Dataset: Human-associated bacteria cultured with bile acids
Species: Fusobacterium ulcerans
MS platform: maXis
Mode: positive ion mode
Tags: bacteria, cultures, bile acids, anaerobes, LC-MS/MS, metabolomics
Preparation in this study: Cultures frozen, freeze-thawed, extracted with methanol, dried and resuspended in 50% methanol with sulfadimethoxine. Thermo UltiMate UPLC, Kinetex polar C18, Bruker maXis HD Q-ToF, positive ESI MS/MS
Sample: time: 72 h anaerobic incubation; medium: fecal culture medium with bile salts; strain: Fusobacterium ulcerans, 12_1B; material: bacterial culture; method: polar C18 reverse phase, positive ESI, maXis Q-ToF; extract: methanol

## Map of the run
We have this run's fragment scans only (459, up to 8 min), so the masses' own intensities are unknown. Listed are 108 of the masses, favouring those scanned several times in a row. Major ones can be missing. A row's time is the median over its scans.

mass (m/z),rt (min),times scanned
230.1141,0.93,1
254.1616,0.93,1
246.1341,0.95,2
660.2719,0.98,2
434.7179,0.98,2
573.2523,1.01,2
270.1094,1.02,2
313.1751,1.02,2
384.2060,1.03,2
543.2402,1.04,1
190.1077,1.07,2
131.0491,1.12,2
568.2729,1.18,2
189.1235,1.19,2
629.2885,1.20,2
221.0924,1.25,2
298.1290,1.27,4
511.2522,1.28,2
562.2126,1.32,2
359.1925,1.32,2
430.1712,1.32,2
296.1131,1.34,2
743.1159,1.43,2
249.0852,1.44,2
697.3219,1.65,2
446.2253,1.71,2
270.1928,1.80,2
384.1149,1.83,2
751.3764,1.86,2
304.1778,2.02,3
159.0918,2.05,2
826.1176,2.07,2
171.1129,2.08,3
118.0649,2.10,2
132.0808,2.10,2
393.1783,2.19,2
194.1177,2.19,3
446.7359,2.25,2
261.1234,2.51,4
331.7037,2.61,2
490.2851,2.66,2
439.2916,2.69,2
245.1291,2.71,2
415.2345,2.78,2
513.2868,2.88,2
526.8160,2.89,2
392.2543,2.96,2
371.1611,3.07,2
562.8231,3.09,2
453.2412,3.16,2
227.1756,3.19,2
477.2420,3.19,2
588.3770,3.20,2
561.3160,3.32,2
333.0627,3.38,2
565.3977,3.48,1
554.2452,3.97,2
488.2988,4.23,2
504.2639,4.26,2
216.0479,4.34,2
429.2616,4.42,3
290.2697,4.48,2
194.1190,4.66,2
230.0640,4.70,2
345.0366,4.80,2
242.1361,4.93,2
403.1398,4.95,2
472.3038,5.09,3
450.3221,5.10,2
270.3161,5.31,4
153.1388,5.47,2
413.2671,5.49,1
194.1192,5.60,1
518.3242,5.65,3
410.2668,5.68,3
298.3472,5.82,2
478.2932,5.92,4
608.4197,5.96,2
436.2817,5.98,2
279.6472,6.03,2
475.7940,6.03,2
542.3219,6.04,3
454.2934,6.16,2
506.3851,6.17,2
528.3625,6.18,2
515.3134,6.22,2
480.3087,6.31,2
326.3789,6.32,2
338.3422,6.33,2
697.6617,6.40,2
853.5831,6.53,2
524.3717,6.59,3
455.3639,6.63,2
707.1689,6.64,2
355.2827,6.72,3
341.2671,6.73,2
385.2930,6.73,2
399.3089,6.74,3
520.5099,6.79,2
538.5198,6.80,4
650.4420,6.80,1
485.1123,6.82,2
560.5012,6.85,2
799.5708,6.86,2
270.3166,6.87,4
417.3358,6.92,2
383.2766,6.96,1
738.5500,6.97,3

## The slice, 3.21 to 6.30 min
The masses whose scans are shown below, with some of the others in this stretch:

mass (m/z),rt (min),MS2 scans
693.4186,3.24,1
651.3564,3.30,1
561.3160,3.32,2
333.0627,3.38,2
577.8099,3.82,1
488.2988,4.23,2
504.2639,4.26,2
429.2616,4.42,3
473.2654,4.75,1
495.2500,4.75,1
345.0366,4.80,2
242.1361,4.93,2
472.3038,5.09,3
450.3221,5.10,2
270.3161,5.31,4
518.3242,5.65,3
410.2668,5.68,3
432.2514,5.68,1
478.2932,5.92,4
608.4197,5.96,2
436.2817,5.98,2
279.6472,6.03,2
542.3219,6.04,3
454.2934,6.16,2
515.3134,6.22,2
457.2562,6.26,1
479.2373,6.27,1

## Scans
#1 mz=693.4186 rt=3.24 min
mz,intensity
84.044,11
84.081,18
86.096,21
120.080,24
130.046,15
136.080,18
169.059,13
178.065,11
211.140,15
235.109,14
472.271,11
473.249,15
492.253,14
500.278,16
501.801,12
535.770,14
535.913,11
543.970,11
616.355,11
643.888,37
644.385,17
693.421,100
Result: Fragments with one fitting formula: 169.059 C7H9N2O3+, 120.080 C8H10N+, 86.096 C5H12N+, 84.081 C5H10N+, 84.044 C4H6NO+. Often a marker: 120.080 (phenylalanine immonium), 86.096 (leucine or isoleucine immonium), 84.081 (lysine or pipecolate immonium); isomers are possible.

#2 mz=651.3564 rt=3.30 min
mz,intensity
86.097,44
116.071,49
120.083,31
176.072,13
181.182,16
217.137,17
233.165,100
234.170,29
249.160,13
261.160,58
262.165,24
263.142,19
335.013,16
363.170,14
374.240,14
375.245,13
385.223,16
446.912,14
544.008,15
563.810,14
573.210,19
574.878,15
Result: Fragments with one fitting formula: 116.071 C5H10NO2+, 86.097 C5H12N+. Often a marker: 86.097 (leucine or isoleucine immonium); isomers are possible.

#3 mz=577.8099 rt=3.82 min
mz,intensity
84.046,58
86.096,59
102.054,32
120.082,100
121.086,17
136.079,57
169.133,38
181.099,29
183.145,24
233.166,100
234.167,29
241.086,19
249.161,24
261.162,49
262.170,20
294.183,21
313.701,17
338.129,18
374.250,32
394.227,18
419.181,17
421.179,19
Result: Fragments with one fitting formula: 102.054 C4H8NO2+, 86.096 C5H12N+. Often a marker: 86.096 (leucine or isoleucine immonium); isomers are possible.

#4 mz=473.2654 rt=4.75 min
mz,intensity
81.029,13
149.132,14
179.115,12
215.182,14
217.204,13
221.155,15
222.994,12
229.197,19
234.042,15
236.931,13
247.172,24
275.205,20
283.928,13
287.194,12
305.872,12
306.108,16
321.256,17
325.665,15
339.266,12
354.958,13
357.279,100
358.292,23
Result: Fragments with one fitting formula: 149.132 C11H17+.

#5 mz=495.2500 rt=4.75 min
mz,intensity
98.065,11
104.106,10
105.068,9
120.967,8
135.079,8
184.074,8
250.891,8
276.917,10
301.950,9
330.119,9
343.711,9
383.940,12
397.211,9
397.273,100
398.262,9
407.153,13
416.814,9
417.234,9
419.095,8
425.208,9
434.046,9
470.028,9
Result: Neutral losses: H3PO4 to 397.273. Fragments with one fitting formula: 104.106 C5H14NO+.

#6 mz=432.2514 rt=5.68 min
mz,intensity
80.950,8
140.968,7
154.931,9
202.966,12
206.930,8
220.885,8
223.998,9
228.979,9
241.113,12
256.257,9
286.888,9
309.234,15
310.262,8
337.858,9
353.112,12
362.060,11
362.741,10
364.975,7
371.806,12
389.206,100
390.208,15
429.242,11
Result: Best ion formula, uncertain: C19H40NNaO6P+. Another ion of the same compound would help confirm this. Confidence 0.60.
Peaks: 389.206 C17H35NaO6P+ (loss of C2H5N)

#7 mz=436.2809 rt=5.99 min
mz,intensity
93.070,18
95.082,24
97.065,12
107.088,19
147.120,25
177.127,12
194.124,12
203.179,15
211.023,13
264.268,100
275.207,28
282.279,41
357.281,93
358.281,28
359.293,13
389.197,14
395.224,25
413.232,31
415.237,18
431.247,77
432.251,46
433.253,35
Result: Best ion formula, uncertain: C21H43NO6P+. A better scan would help confirm this.

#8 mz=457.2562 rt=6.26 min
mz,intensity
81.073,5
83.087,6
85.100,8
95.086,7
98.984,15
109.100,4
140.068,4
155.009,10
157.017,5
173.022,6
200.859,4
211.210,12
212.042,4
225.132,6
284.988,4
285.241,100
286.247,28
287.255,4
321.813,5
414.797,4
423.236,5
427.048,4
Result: Likely the lipid LPG 14:0 (C20H41O9P, [M+H]+). A better scan would help confirm this. Confidence 0.76.
Peaks: 95.086 C7H11+ | 98.984 H4O4P+ | 109.100 C8H13+ | 225.132 C9H21O6+ | 285.241 C17H33O3+

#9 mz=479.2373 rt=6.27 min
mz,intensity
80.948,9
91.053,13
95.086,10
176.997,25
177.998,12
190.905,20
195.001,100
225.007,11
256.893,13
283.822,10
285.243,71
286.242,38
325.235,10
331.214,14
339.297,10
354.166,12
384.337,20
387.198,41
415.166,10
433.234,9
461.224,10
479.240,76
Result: Appears at about the same time as scan 8, and together they fit one molecule, C20H41O9P, as [M+H]+ there and [M+Na]+ here. A weak lead: LPG 14:0, C20H41O9P, [M+Na]+. Another ion of the same compound would help confirm this. Confidence 0.68.
Peaks: 91.053 C7H7+ | 95.086 C7H11+ | 195.001 C3H9NaO6P+ | 285.243 C17H33O3+ | 325.235 C17H34NaO4+ | 479.240 C20H41NaO9P+ precursor

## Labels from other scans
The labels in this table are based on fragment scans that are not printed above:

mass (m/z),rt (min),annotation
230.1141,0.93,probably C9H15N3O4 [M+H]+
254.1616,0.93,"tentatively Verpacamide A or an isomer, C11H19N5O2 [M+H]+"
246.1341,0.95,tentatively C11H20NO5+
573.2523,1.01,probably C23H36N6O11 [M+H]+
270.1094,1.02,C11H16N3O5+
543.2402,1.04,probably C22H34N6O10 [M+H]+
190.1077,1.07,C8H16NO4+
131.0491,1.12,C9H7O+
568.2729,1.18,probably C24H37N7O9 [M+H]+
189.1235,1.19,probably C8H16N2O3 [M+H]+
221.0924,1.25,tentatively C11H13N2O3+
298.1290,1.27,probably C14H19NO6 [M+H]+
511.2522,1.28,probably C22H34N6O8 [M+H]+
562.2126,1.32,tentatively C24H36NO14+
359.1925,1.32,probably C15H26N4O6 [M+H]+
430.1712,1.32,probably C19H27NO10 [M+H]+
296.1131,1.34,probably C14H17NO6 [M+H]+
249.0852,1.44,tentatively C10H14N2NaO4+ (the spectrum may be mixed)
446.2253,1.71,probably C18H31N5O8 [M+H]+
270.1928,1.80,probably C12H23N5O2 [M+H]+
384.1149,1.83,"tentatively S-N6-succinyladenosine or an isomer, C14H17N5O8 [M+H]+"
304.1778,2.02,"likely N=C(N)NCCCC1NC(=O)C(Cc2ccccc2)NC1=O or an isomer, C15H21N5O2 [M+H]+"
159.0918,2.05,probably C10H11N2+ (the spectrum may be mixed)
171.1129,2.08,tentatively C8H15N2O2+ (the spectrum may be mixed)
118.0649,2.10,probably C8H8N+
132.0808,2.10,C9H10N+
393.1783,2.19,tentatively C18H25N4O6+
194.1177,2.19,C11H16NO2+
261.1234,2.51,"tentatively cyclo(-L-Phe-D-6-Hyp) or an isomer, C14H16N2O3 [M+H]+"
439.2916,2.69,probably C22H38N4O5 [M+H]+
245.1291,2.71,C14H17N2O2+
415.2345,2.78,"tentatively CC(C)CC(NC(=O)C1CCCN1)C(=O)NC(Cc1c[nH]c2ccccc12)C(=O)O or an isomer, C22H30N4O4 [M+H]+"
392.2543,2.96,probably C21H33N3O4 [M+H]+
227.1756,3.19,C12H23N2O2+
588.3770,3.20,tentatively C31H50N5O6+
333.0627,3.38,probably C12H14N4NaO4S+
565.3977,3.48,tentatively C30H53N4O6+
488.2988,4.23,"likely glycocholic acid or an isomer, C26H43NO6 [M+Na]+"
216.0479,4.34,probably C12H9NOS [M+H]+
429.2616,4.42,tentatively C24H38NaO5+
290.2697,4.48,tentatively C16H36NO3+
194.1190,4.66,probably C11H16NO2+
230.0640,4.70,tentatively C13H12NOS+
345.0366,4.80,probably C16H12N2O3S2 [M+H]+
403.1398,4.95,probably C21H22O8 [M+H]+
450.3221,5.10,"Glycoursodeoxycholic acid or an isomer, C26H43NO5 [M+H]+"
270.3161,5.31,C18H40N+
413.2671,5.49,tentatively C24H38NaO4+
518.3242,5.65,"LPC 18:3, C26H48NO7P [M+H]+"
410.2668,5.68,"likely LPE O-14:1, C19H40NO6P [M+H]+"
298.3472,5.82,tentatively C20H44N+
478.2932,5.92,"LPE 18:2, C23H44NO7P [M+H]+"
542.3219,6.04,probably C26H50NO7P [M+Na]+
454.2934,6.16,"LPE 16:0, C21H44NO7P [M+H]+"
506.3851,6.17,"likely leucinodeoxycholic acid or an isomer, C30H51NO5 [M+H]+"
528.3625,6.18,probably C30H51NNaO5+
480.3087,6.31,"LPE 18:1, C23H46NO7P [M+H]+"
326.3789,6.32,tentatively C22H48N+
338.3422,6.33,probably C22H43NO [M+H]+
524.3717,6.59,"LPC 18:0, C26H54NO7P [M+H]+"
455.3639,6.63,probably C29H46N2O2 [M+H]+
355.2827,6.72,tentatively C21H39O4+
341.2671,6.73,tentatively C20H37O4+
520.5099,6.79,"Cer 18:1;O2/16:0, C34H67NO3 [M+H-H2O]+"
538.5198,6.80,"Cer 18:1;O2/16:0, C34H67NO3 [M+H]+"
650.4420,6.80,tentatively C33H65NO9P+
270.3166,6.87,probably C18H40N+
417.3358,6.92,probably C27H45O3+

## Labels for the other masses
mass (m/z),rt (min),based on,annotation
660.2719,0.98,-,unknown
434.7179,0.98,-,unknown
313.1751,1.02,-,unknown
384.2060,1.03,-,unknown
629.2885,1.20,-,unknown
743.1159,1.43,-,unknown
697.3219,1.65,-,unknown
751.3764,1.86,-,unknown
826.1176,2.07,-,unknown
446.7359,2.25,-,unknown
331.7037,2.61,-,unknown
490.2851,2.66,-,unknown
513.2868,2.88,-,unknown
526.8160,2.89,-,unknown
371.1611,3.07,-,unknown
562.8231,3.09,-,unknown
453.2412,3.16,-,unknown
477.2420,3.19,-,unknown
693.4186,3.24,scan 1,unknown
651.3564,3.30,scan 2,unknown
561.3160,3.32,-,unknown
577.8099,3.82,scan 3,unknown
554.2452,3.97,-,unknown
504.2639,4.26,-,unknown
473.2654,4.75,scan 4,unknown
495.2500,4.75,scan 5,unknown
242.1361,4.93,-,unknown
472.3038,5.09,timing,probably [M+Na]+ of the molecule that gives 450.3221 (Glycoursodeoxycholic acid or an isomer)
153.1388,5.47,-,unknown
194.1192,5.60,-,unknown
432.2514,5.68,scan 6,tentatively C19H40NNaO6P+
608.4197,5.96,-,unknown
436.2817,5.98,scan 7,tentatively C21H43NO6P+
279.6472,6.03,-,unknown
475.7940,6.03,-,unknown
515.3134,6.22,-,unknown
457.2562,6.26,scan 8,"likely LPG 14:0, C20H41O9P [M+H]+"
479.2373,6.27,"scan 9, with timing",probably [M+Na]+ of the molecule that gives 457.2562 (likely LPG 14:0)
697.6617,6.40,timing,probably [2M+Na]+ of the molecule that gives 338.3422 (C22H43NO)
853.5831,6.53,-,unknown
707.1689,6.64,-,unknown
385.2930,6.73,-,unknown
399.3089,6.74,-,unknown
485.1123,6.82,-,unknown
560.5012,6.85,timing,probably [M+Na]+ of the molecule that gives 538.5198 (Cer 18:1;O2/16:0)
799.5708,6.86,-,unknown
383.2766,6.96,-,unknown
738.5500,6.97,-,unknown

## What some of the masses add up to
- At 5.10 min, 2 masses probably come from one molecule, Glycoursodeoxycholic acid or an isomer (C26H43NO5): 450.3221 [M+H]+ and 472.3038 [M+Na]+.
- At 6.26 min, 2 masses probably come from one molecule, likely LPG 14:0 (C20H41O9P): 457.2562 [M+H]+ and 479.2373 [M+Na]+.
- At 6.33 min, 2 masses probably come from one molecule, C22H43NO: 338.3422 [M+H]+ and 697.6617 [2M+Na]+.
- At 6.80 min, 2 masses probably come from one molecule, Cer 18:1;O2/16:0 (C34H67NO3): 538.5198 [M+H]+ and 560.5012 [M+Na]+.